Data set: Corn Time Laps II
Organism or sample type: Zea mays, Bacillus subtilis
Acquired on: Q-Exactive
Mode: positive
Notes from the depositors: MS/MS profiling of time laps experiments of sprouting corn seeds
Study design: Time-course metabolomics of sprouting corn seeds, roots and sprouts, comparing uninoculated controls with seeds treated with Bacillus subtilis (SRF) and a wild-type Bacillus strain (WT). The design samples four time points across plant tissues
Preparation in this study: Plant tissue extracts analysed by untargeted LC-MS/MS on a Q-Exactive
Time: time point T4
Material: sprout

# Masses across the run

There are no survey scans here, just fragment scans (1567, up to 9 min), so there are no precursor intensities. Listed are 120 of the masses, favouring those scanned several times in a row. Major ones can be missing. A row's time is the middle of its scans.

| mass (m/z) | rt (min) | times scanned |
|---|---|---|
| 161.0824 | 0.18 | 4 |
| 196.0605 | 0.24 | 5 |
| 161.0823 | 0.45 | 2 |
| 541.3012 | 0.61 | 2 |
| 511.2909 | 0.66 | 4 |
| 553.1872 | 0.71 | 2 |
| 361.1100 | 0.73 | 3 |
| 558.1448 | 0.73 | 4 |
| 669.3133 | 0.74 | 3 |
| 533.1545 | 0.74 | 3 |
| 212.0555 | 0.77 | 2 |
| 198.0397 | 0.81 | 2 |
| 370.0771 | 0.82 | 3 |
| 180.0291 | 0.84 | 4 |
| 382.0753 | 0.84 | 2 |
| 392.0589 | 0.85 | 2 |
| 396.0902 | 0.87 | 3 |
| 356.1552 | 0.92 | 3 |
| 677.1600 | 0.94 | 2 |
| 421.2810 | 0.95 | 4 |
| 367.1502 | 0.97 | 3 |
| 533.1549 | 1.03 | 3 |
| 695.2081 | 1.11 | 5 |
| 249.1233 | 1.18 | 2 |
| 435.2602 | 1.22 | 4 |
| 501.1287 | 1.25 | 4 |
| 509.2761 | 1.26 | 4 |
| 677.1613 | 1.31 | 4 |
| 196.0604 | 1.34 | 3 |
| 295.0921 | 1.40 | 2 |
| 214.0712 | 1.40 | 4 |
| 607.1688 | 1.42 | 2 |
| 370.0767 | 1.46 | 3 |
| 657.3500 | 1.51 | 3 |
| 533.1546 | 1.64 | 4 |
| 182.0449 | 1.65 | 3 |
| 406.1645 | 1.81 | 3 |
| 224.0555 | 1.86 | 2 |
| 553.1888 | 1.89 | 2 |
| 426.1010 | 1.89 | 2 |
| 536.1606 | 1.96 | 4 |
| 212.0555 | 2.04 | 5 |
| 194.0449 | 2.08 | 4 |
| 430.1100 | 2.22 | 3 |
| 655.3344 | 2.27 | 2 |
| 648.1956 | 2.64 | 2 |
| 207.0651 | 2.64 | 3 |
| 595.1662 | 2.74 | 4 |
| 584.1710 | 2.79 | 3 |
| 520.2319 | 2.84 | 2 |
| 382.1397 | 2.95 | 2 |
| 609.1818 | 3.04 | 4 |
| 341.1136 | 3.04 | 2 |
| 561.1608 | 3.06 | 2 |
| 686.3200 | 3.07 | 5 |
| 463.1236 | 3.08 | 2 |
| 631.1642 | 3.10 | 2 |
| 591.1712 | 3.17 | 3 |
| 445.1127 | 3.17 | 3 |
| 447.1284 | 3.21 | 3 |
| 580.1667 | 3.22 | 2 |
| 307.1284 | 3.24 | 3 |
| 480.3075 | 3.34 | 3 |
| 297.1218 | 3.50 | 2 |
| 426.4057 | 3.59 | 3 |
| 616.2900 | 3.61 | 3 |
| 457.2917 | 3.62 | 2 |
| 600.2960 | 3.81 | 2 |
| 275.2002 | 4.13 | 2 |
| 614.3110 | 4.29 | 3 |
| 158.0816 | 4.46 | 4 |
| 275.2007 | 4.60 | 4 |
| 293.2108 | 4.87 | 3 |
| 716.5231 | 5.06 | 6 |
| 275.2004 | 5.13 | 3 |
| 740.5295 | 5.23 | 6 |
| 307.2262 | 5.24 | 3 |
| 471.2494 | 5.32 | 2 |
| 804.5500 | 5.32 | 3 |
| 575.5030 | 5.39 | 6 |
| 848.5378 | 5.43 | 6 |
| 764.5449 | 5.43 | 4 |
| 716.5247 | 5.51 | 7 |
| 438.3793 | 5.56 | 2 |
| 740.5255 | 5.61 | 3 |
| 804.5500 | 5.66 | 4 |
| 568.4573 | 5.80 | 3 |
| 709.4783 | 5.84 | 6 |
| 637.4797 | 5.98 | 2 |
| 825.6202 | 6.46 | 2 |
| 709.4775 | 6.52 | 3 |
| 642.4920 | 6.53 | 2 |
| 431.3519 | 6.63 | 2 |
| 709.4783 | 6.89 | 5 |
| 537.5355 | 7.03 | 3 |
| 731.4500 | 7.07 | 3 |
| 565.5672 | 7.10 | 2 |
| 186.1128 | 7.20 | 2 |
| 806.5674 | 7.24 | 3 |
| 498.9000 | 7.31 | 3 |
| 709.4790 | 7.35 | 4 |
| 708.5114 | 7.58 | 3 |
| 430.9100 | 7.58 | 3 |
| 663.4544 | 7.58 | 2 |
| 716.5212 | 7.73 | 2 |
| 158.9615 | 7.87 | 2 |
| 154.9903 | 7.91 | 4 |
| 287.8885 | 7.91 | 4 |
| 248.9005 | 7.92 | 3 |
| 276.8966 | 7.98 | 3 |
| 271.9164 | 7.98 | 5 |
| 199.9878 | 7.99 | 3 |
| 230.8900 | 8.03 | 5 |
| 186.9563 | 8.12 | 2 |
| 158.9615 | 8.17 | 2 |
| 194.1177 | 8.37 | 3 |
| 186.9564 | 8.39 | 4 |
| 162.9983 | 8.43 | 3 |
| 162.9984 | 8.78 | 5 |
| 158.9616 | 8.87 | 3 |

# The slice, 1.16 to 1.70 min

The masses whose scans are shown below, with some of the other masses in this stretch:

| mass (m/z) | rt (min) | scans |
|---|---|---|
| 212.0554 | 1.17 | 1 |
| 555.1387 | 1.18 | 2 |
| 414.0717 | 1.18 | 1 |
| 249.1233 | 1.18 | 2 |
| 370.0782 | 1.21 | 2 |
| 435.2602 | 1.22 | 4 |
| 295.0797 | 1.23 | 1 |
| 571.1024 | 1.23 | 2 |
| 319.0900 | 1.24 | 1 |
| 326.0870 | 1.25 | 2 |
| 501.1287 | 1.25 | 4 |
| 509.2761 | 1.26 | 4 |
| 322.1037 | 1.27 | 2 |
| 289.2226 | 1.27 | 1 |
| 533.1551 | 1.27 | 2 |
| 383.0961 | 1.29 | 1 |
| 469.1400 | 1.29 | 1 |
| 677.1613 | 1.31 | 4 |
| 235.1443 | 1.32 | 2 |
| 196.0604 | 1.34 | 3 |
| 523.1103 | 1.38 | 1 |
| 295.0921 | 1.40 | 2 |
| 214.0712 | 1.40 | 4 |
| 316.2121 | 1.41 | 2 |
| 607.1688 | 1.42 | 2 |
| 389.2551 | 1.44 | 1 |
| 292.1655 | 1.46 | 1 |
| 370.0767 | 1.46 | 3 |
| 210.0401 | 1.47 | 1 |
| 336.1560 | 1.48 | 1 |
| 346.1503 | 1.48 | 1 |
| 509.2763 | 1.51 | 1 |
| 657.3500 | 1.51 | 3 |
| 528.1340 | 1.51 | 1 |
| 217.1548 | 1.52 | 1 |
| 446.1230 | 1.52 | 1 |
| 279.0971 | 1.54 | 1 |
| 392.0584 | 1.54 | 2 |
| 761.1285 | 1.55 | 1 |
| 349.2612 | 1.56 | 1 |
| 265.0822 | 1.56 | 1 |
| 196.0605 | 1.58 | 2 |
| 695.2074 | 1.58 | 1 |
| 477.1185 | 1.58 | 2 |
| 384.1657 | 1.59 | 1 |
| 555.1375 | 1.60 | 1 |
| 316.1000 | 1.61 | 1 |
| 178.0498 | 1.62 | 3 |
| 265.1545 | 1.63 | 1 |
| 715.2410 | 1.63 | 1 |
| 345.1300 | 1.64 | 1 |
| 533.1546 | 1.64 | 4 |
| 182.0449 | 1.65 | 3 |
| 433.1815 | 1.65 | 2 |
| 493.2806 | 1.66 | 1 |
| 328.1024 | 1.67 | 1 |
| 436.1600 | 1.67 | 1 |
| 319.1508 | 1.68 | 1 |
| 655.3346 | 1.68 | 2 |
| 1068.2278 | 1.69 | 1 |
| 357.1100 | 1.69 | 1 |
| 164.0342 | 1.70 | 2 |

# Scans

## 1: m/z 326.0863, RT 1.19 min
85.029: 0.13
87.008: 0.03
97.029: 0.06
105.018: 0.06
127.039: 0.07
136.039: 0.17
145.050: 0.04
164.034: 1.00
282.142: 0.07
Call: Ion C14H16NO8+, likely [M+H]+ of C14H15NO8; structure open.
Peak assignments: 164.034 C8H6NO3+ (loss of C6H10O5) | 136.039 C7H6NO2+ (loss of C7H10O6) | 127.039 C6H7O3+ (loss of C8H9NO5) | 105.018 C3H5O4+ | 97.029 C5H5O2+ | 85.029 C4H5O2+
Structure candidates, most likely first: DIBOA + O-Hex, O=C1C(OC2OC(CO)C(O)C(O)C2O)Oc2ccccc2N1O as [M+H-H2O]+, p=6% | O=C1Nc2c(OC3OC(CO)C(O)C(O)C3O)cccc2C1=O as [M+H]+ (in silico), p=4% | O=C1Nc2ccc(OC3OC(CO)C(O)C(O)C3O)cc2C1=O as [M+H]+ (in silico), p=3% | not listed, p=87%

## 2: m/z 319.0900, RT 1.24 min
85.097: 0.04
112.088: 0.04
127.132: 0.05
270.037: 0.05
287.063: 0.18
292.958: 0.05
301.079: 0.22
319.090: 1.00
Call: Ranked ion formulas (unconfirmed): C19H15N2OS+, score 0.48; C13H16N2NaO6+, score 0.31; C8H20N2O9P+, score 0.19. Neutral losses: H2O to 301.079, CH4O to 287.063.

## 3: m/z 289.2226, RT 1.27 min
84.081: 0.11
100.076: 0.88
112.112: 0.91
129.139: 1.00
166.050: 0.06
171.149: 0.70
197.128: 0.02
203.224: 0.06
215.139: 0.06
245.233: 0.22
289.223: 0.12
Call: Ion C13H29N4O3+, likely [M+H]+ of C13H28N4O3; structure open.
Peak assignments: 289.223 C13H29N4O3+ (precursor) | 245.233 C12H29N4O+ (loss of CO2) | 215.139 C10H19N2O3+ (loss of C3H10N2) | 203.224 C10H27N4+ (loss of C3H2O3) | 171.149 C9H19N2O+ (loss of C4H10N2O2) | 129.139 C7H17N2+ (loss of C6H12N2O3) | 112.112 C7H14N+ (loss of C6H15N3O3) | 100.076 C5H10NO+ (loss of C8H19N3O2) | 84.081 C5H10N+
Structure candidates for C13H28N4O3 [M+H]+, most likely first: NCCCNCCCCNCCCNC(=O)CC(=O)O (in silico), p=19% | not listed, p=81%

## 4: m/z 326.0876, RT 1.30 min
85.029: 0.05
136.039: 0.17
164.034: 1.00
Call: Ion C14H16NO8+, likely [M+H]+ of C14H15NO8; structure open.
Peak assignments: 164.034 C8H6NO3+ (loss of C6H10O5) | 136.039 C7H6NO2+ (loss of C7H10O6) | 85.029 C4H5O2+
Structure candidates, most likely first: DIBOA + O-Hex, O=C1C(OC2OC(CO)C(O)C(O)C2O)Oc2ccccc2N1O as [M+H-H2O]+, p=6% | O=C1Nc2c(OC3OC(CO)C(O)C(O)C3O)cccc2C1=O as [M+H]+ (in silico), p=4% | O=C1Nc2ccc(OC3OC(CO)C(O)C(O)C3O)cc2C1=O as [M+H]+ (in silico), p=3% | not listed, p=87%

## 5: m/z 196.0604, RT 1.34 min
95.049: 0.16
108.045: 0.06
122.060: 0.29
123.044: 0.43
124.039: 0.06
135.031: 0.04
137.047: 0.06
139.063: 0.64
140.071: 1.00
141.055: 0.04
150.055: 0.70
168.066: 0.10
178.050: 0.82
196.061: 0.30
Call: The ion is C9H10NO4+.
Peak assignments: 196.061 C9H10NO4+ (precursor) | 178.050 C9H8NO3+ (loss of H2O) | 168.066 C8H10NO3+ (loss of CO) | 150.055 C8H8NO2+ (loss of CH2O2) | 141.055 C7H9O3+ (loss of C2HNO) | 140.071 C7H10NO2+ (loss of C2O2) | 139.063 C7H9NO2+• | 124.039 C6H6NO2+ (loss of C3H4O2) | 123.044 C7H7O2+ (loss of C2H3NO2) | 122.060 C7H8NO+ (loss of C2H2O3) | 108.045 C6H6NO+ (loss of C3H4O3) | 95.049 C6H7O+ (loss of C3H3NO3)

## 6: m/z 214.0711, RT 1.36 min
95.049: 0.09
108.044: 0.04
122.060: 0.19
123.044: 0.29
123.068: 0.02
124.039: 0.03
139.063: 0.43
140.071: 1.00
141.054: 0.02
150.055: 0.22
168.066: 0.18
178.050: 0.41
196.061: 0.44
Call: Ion C9H12NO5+, likely [M+H]+ of C9H11NO5; structure open.
Peak assignments: 196.061 C9H10NO4+ (loss of H2O) | 178.050 C9H8NO3+ (loss of 2 H2O) | 168.066 C8H10NO3+ (loss of CH2O2) | 150.055 C8H8NO2+ (loss of CH2O2 + H2O) | 140.071 C7H10NO2+ (loss of C2H2O3) | 139.063 C7H9NO2+• | 123.044 C7H7O2+ (loss of C2H5NO3) | 122.060 C7H8NO+ (loss of C2H4O4) | 95.049 C6H7O+ (loss of C3H5NO4)

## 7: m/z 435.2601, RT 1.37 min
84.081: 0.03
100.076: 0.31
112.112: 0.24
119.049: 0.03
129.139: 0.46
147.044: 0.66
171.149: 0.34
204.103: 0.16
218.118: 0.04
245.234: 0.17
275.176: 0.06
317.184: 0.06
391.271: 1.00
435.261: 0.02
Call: Ion C22H35N4O5+, likely [M+H]+ of C22H34N4O5; structure open. Likely class: Cinnamic acids and derivatives.
Peak assignments: 435.261 C22H35N4O5+ (precursor) | 391.271 C21H35N4O3+ (loss of CO2) | 275.176 C16H23N2O2+ (loss of C6H12N2O3) | 245.234 C12H29N4O+ (loss of C10H6O4) | 171.149 C9H19N2O+ | 147.044 C9H7O2+ | 129.139 C7H17N2+ | 112.112 C7H14N+ | 100.076 C5H10NO+
Structure candidates for C22H34N4O5 [M+H]+, most likely first: NCCCN(CCCCNCCCNC(=O)CC(=O)O)C(=O)C=Cc1ccc(O)cc1 (in silico), p=9% | O=C(O)CC(=O)NCCCNCCCCNCCCNC(=O)C=Cc1ccc(O)cc1 (in silico), p=5% | not listed, p=86%

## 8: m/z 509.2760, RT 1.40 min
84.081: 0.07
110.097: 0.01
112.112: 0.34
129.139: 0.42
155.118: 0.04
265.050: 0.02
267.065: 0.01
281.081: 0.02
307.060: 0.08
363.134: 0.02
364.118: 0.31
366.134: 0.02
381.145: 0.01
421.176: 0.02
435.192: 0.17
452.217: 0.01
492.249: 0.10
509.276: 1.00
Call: Ion C28H37N4O5+, likely [M+H]+ of C28H36N4O5; structure open.
Peak assignments: 509.276 C28H37N4O5+ (precursor) | 492.249 C28H34N3O5+ (loss of NH3) | 435.192 C25H27N2O5+ (loss of C3H10N2) | 366.134 C21H20NO5+ (loss of C7H17N3) | 364.118 C21H18NO5+ (loss of C7H19N3) | 307.060 C18H11O5+ | 281.081 C17H13O4+ | 155.118 C8H15N2O+ | 129.139 C7H17N2+ | 112.112 C7H14N+ | 84.081 C5H10N+

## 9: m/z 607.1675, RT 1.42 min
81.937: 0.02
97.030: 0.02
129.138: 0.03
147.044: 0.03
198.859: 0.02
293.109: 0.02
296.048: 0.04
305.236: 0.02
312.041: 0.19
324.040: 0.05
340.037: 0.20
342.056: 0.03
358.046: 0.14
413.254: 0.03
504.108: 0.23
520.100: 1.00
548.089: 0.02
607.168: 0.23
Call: Ranked ion formulas (unconfirmed): C29H27N4O11+, score 0.08.

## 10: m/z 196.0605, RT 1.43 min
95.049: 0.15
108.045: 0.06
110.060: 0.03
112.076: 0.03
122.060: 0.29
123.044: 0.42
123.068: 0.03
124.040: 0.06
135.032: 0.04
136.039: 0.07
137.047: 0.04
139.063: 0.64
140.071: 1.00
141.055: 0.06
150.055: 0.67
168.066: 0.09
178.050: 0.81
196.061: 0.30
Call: Elutes with scan 6, and the two masses fit one molecule, C9H11NO5, as [M+H]+ there and [M+H-H2O]+ here. The ion is then C9H10NO4+.
Peak assignments: 196.061 C9H10NO4+ (precursor) | 178.050 C9H8NO3+ (loss of H2O) | 168.066 C8H10NO3+ (loss of CO) | 150.055 C8H8NO2+ (loss of CH2O2) | 141.055 C7H9O3+ (loss of C2HNO) | 140.071 C7H10NO2+ (loss of C2O2) | 139.063 C7H9NO2+• | 136.039 C7H6NO2+ (loss of C2H4O2) | 124.040 C6H6NO2+ (loss of C3H4O2) | 123.044 C7H7O2+ (loss of C2H3NO2) | 122.060 C7H8NO+ (loss of C2H2O3) | 108.045 C6H6NO+ (loss of C3H4O3) | 95.049 C6H7O+ (loss of C3H3NO3)

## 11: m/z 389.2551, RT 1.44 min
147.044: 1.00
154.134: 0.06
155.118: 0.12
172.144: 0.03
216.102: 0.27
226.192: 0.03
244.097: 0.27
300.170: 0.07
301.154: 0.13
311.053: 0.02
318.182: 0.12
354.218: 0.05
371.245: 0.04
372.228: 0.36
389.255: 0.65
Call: Ion formula probably C21H33N4O3+.
Peak assignments: 389.255 C21H33N4O3+ (precursor) | 372.228 C21H30N3O3+ (loss of NH3) | 371.245 C21H31N4O2+ (loss of H2O) | 354.218 C21H28N3O2+ (loss of H2O + NH3) | 318.182 C17H24N3O3+ (loss of C4H9N) | 301.154 C17H21N2O3+ (loss of C4H12N2) | 300.170 C17H22N3O2+ (loss of C4H11NO) | 244.097 C14H14NO3+ (loss of C7H19N3) | 216.102 C13H14NO2+ (loss of C8H19N3O) | 155.118 C8H15N2O+ | 154.134 C8H16N3+ | 147.044 C9H7O2+

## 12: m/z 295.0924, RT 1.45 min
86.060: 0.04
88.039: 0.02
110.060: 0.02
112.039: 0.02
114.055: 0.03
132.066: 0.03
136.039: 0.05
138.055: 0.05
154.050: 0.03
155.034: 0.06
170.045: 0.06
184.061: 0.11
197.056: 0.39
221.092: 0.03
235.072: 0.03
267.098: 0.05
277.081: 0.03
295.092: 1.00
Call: Ion C13H15N2O6+, likely [M+H]+ of C13H14N2O6; structure open.
Peak assignments: 295.092 C13H15N2O6+ (precursor) | 277.081 C13H13N2O5+ (loss of H2O) | 267.098 C12H15N2O5+ (loss of CO) | 235.072 C11H11N2O4+ (loss of C2H4O2) | 221.092 C11H13N2O3+ (loss of C2H2O3) | 197.056 C8H9N2O4+ (loss of C5H6O2) | 184.061 C8H10NO4+ (loss of C5H5NO2) | 170.045 C7H8NO4+ (loss of C6H7NO2) | 155.034 C7H7O4+ (loss of C6H8N2O2) | 154.050 C7H8NO3+ (loss of C6H7NO3) | 138.055 C7H8NO2+ (loss of C6H7NO4) | 136.039 C7H6NO2+ (loss of C6H9NO4) | 132.066 C5H10NO3+ (loss of C8H5NO3) | 114.055 C5H8NO2+ (loss of C8H7NO4) | 112.039 C5H6NO2+ (loss of C8H9NO4) | 110.060 C6H8NO+ (loss of C7H7NO5) | 88.039 C3H6NO2+ | 86.060 C4H8NO+

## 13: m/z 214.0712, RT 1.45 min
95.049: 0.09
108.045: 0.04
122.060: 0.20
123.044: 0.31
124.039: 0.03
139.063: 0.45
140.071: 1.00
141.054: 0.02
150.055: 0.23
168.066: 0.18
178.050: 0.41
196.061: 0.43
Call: Ion C9H12NO5+, likely [M+H]+ of C9H11NO5; structure open.
Peak assignments: 196.061 C9H10NO4+ (loss of H2O) | 178.050 C9H8NO3+ (loss of 2 H2O) | 168.066 C8H10NO3+ (loss of CH2O2) | 150.055 C8H8NO2+ (loss of CH2O2 + H2O) | 140.071 C7H10NO2+ (loss of C2H2O3) | 139.063 C7H9NO2+• | 123.044 C7H7O2+ (loss of C2H5NO3) | 122.060 C7H8NO+ (loss of C2H4O4) | 95.049 C6H7O+ (loss of C3H5NO4)

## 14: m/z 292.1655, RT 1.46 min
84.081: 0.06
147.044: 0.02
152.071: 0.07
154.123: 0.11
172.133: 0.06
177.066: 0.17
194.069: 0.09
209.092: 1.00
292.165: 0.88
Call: Level 4: C15H22N3O3+.
Peak assignments: 292.165 C15H22N3O3+ (precursor) | 209.092 C10H13N2O3+ (loss of C5H9N) | 177.066 C9H9N2O2+ (loss of C6H13NO) | 172.133 C9H18NO2+ (loss of C6H4N2O) | 154.123 C9H16NO+ (loss of C6H6N2O2) | 152.071 C8H10NO2+ (loss of C7H12N2O) | 84.081 C5H10N+

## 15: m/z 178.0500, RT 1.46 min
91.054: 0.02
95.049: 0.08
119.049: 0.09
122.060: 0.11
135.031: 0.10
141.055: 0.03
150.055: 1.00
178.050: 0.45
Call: The ion is C9H8NO3+.
Peak assignments: 178.050 C9H8NO3+ (precursor) | 150.055 C8H8NO2+ (loss of CO) | 135.031 C7H5NO2+• | 122.060 C7H8NO+ (loss of C2O2) | 119.049 C8H7O+ (loss of CHNO2) | 95.049 C6H7O+ (loss of C3HNO2)

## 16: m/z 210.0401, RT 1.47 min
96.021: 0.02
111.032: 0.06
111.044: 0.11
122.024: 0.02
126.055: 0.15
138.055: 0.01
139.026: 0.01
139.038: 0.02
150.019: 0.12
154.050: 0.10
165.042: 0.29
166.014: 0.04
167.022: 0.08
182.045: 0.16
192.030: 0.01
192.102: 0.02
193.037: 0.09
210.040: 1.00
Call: Ion C9H8NO5+, likely [M+H]+ of C9H7NO5; structure open.
Peak assignments: 210.040 C9H8NO5+ (precursor) | 193.037 C9H7NO4+• | 192.030 C9H6NO4+ (loss of H2O) | 182.045 C8H8NO4+ (loss of CO) | 167.022 C7H5NO4+• | 166.014 C7H4NO4+ (loss of C2H4O) | 165.042 C8H7NO3+• | 154.050 C7H8NO3+ (loss of C2O2) | 150.019 C7H4NO3+ (loss of C2H4O2) | 139.038 C7H7O3+ (loss of C2HNO2) | 138.055 C7H8NO2+ (loss of C2O3) | 126.055 C6H8NO2+ (loss of C3O3) | 122.024 C6H4NO2+ (loss of C3H4O3) | 111.044 C6H7O2+ (loss of C3HNO3) | 111.032 C5H5NO2+•

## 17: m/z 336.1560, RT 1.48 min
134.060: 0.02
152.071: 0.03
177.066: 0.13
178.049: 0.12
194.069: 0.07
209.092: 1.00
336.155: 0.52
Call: Ranked ion formulas (unconfirmed): C16H22N3O5+, score 0.34.

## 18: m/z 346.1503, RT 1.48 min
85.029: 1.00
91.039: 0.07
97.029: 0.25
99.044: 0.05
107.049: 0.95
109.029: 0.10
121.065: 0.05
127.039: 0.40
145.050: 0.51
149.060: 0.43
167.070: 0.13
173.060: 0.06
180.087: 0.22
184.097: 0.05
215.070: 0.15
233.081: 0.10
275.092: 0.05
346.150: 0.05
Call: The ion is C15H24NO8+.
Peak assignments: 346.150 C15H24NO8+ (precursor) | 275.092 C15H15O5+ | 233.081 C13H13O4+ | 215.070 C13H11O3+ | 184.097 C9H14NO3+ (loss of C6H10O5) | 180.087 C6H14NO5+ (loss of C9H10O3) | 173.060 C11H9O2+ | 167.070 C9H11O3+ (loss of C6H13NO5) | 149.060 C9H9O2+ (loss of C6H15NO6) | 145.050 C6H9O4+ | 127.039 C6H7O3+ | 121.065 C8H9O+ | 109.029 C6H5O2+ | 107.049 C7H7O+ | 99.044 C5H7O2+ | 97.029 C5H5O2+ | 91.039 C3H7O3+ | 85.029 C4H5O2+

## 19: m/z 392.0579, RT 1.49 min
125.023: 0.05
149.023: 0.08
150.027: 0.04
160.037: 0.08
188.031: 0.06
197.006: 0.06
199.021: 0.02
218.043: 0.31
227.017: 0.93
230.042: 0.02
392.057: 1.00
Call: Ion formula probably C15H15NNaO10+.
Peak assignments: 392.057 C15H15NNaO10+ (precursor) | 227.017 C7H8NaO7+ (loss of C8H7NO3) | 218.043 C9H9NNaO4+ (loss of C6H6O6) | 197.006 C6H6NaO6+ (loss of C9H9NO4) | 188.031 C8H7NNaO3+ | 160.037 C7H7NNaO2+ | 149.023 C8H5O3+ | 125.023 C6H5O3+

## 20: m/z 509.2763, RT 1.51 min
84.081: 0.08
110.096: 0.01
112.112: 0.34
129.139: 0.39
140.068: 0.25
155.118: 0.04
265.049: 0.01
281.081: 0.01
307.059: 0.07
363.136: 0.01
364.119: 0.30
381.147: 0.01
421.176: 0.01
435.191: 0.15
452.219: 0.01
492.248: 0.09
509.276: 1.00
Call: Ion C28H37N4O5+, likely [M+H]+ of C28H36N4O5; structure open.
Peak assignments: 509.276 C28H37N4O5+ (precursor) | 492.248 C28H34N3O5+ (loss of NH3) | 435.191 C25H27N2O5+ (loss of C3H10N2) | 364.119 C21H18NO5+ (loss of C7H19N3) | 155.118 C8H15N2O+ | 129.139 C7H17N2+ | 112.112 C7H14N+ | 84.081 C5H10N+

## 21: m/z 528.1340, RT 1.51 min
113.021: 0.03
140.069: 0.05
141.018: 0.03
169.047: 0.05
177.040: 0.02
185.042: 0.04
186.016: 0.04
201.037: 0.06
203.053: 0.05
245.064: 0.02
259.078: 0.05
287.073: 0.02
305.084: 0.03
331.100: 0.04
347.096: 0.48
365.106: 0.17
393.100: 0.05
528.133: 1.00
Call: Ion C20H27NNaO14+, likely [M+Na]+ of C20H27NO14; structure open. Likely class: Benzoxazines.
Peak assignments: 528.133 C20H27NNaO14+ (precursor) | 393.100 C13H22NaO12+ (loss of C7H5NO2) | 365.106 C12H22NaO11+ (loss of C8H5NO3) | 347.096 C12H20NaO10+ (loss of C8H7NO4) | 331.100 C12H20NaO9+ (loss of C8H7NO5) | 305.084 C10H18NaO9+ | 287.073 C10H16NaO8+ | 259.078 C9H16NaO7+ | 245.064 C8H14NaO7+ | 203.053 C6H12NaO6+ | 201.037 C6H10NaO6+ | 186.016 C8H5NNaO3+ | 185.042 C6H10NaO5+ | 177.040 C6H9O6+ | 169.047 C6H10NaO4+ | 141.018 C6H5O4+ | 113.021 C3H6NaO3+
Structure candidates for C20H27NO14 [M+Na]+, most likely first: DIBOA + O-Hex-Hex, O=C1C(OC2OC(CO)C(OC3OC(CO)C(O)C(O)C3O)C(O)C2O)Oc2ccccc2N1O, p=20% | O=C1C(OC2OC(COC3OC(CO)C(O)C(O)C3O)C(O)C(O)C2O)Oc2ccccc2N1O (in silico), p=8% | not listed, p=72%

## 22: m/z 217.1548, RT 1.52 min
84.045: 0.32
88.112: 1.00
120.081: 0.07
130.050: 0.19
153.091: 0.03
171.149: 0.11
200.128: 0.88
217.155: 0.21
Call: Ion C10H21N2O3+, likely [M+H]+ of C10H20N2O3; structure open.
Peak assignments: 217.155 C10H21N2O3+ (precursor) | 200.128 C10H18NO3+ (loss of NH3) | 171.149 C9H19N2O+ (loss of CH2O2) | 130.050 C5H8NO3+ (loss of C5H13N) | 120.081 C8H10N+ | 88.112 C5H14N+ (loss of C5H7NO3) | 84.045 C4H6NO+ (loss of C6H15NO2)
Structure candidates for C10H20N2O3 [M+H]+, most likely first: 2-amino-5-oxo-5-(pentylamino)pentanoic acid, CCCCCNC(=O)CCC(N)C(=O)O, p=17% | CC(C)CCNC(=O)CCC(N)C(=O)O (in silico), p=8% | 2-amino-5-(2-methylbutylamino)-5-oxopentanoic acid, CCC(C)CNC(=O)CCC(N)C(=O)O (in silico), p=5% | not listed, p=70%

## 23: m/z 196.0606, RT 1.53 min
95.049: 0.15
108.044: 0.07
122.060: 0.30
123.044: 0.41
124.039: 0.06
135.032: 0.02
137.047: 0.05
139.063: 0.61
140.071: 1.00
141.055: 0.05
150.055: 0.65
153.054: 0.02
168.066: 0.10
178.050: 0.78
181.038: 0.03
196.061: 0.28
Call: The ion is C9H10NO4+.
Peak assignments: 196.061 C9H10NO4+ (precursor) | 178.050 C9H8NO3+ (loss of H2O) | 168.066 C8H10NO3+ (loss of CO) | 150.055 C8H8NO2+ (loss of CH2O2) | 141.055 C7H9O3+ (loss of C2HNO) | 140.071 C7H10NO2+ (loss of C2O2) | 139.063 C7H9NO2+• | 124.039 C6H6NO2+ (loss of C3H4O2) | 123.044 C7H7O2+ (loss of C2H3NO2) | 122.060 C7H8NO+ (loss of C2H2O3) | 108.044 C6H6NO+ (loss of C3H4O3) | 95.049 C6H7O+ (loss of C3H3NO3)

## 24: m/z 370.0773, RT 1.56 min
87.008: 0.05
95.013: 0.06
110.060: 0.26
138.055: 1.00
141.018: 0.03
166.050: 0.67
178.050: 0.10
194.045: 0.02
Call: The ion is C15H16NO10+.
Peak assignments: 178.050 C9H8NO3+ (loss of C6H8O7) | 166.050 C8H8NO3+ | 138.055 C7H8NO2+ | 110.060 C6H8NO+ | 95.013 C5H3O2+ | 87.008 C3H3O3+

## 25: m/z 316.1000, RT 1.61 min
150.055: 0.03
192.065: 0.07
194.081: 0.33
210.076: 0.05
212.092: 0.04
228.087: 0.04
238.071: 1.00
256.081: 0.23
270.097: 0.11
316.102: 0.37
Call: Ranked ion formulas (unconfirmed): C11H19NNaO8+, score 0.78. Top candidate: [M+Na]+ of C11H19NO8. Under C11H19NNaO8+: assigned product ions: 256.081 C11H14NO6+, 238.071 C11H12NO5+, 228.087 C10H14NO5+, 210.076 C10H12NO4+, 194.081 C10H12NO3+, 192.065 C10H10NO3+.

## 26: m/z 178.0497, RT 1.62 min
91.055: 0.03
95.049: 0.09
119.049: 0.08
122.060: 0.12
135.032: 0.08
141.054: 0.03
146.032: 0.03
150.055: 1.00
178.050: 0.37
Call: The ion is C9H8NO3+.
Peak assignments: 178.050 C9H8NO3+ (precursor) | 150.055 C8H8NO2+ (loss of CO) | 122.060 C7H8NO+ (loss of C2O2) | 119.049 C8H7O+ (loss of CHNO2) | 95.049 C6H7O+ (loss of C3HNO2)

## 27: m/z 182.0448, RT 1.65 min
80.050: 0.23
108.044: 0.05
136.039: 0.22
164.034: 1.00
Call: The ion is C8H8NO4+.
Peak assignments: 164.034 C8H6NO3+ (loss of H2O) | 136.039 C7H6NO2+ (loss of CH2O2) | 108.044 C6H6NO+ (loss of C2H2O3) | 80.050 C5H6N+ (loss of C3H2O4)

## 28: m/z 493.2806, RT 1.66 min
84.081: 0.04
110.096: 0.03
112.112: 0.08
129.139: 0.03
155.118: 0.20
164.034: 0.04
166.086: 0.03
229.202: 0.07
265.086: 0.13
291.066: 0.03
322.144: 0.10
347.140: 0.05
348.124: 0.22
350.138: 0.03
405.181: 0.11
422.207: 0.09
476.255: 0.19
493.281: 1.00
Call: Ion C28H37N4O4+, likely [M+H]+ of C28H36N4O4; structure open.
Peak assignments: 493.281 C28H37N4O4+ (precursor) | 476.255 C28H34N3O4+ (loss of NH3) | 422.207 C24H28N3O4+ (loss of C4H9N) | 405.181 C24H25N2O4+ (loss of C4H12N2) | 350.138 C21H20NO4+ (loss of C7H17N3) | 348.124 C21H18NO4+ (loss of C7H19N3) | 347.140 C21H19N2O3+ (loss of C7H18N2O) | 322.144 C20H20NO3+ (loss of C8H17N3O) | 291.066 C18H11O4+ | 265.086 C17H13O3+ | 229.202 C11H25N4O+ | 166.086 C9H12NO2+ | 164.034 C8H6NO3+ | 155.118 C8H15N2O+ | 129.139 C7H17N2+ | 112.112 C7H14N+ | 110.096 C7H12N+ | 84.081 C5H10N+

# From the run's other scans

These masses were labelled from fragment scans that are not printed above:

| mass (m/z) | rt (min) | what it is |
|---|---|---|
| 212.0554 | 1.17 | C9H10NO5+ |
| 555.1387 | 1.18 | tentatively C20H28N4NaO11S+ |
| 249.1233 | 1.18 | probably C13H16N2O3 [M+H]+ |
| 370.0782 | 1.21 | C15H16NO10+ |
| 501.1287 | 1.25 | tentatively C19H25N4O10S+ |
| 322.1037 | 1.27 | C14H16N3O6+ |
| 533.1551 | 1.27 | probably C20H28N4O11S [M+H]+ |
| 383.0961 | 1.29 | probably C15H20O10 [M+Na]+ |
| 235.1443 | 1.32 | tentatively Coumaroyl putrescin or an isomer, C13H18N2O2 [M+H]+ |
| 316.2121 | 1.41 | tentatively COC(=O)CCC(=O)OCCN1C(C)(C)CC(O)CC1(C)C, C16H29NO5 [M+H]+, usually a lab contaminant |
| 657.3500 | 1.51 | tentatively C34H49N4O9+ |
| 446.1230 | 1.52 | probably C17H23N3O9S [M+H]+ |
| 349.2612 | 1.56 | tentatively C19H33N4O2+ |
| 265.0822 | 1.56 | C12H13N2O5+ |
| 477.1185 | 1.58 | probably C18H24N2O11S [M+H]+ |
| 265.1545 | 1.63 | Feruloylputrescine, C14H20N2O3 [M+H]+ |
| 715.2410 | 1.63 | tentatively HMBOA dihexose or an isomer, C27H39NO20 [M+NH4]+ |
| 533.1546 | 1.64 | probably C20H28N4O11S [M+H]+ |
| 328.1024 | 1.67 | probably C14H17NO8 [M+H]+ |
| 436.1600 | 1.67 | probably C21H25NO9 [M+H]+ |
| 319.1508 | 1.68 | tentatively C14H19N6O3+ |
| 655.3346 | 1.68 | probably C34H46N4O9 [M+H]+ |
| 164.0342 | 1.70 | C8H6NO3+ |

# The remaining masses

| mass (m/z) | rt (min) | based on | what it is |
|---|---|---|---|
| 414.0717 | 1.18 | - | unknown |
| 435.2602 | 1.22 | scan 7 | probably C22H34N4O5 [M+H]+ |
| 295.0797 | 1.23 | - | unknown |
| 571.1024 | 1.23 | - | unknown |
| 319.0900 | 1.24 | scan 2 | unknown |
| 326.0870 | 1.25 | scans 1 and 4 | probably C14H15NO8 [M+H]+ |
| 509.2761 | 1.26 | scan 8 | probably C28H36N4O5 [M+H]+ |
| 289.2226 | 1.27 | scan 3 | probably C13H28N4O3 [M+H]+ |
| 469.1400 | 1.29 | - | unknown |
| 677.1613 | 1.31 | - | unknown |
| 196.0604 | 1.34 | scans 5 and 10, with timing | probably [M+H-H2O]+ of the molecule that gives 214.0712 (C9H11NO5) |
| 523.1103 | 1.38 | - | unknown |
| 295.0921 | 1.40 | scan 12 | probably C13H14N2O6 [M+H]+ |
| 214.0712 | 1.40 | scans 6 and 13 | probably C9H11NO5 [M+H]+ |
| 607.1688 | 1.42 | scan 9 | unknown |
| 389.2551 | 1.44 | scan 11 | tentatively C21H33N4O3+ |
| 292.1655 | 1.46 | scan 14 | C15H22N3O3+ |
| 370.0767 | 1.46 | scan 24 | C15H16NO10+ |
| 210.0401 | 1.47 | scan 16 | probably C9H7NO5 [M+H]+ |
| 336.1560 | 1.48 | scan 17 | unknown |
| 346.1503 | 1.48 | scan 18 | C15H24NO8+ |
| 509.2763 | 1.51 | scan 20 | probably C28H36N4O5 [M+H]+ |
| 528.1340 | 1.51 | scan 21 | probably C20H27NO14 [M+Na]+ |
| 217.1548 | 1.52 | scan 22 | probably C10H20N2O3 [M+H]+ |
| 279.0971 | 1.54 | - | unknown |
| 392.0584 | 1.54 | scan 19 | tentatively C15H15NNaO10+ |
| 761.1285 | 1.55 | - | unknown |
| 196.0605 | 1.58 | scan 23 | C9H10NO4+ |
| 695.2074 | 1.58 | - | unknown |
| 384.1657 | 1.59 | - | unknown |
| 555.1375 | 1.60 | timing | probably [M+Na]+ of the molecule that gives 533.1546 (C20H28N4O11S) |
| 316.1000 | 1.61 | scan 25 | unknown |
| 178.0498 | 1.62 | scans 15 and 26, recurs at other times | C9H8NO3+ (perhaps background, or a peak's tail) |
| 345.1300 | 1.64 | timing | probably [M+NH4]+ of the molecule that gives 328.1024 (C14H17NO8) |
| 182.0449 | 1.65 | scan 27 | C8H8NO4+ |
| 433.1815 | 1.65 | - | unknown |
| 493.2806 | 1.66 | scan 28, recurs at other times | probably C28H36N4O4 [M+H]+ (perhaps background, or a peak's tail) |
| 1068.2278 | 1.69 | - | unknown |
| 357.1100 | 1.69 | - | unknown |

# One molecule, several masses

- At 1.40 min, 2 masses probably come from one molecule, C9H11NO5: 214.0712 [M+H]+ and 196.0604 [M+H-H2O]+.
- At 1.64 min, 2 masses probably come from one molecule, C20H28N4O11S: 533.1546 [M+H]+ and 555.1375 [M+Na]+.
- At 1.67 min, 2 masses probably come from one molecule, C14H17NO8: 328.1024 [M+H]+ and 345.1300 [M+NH4]+.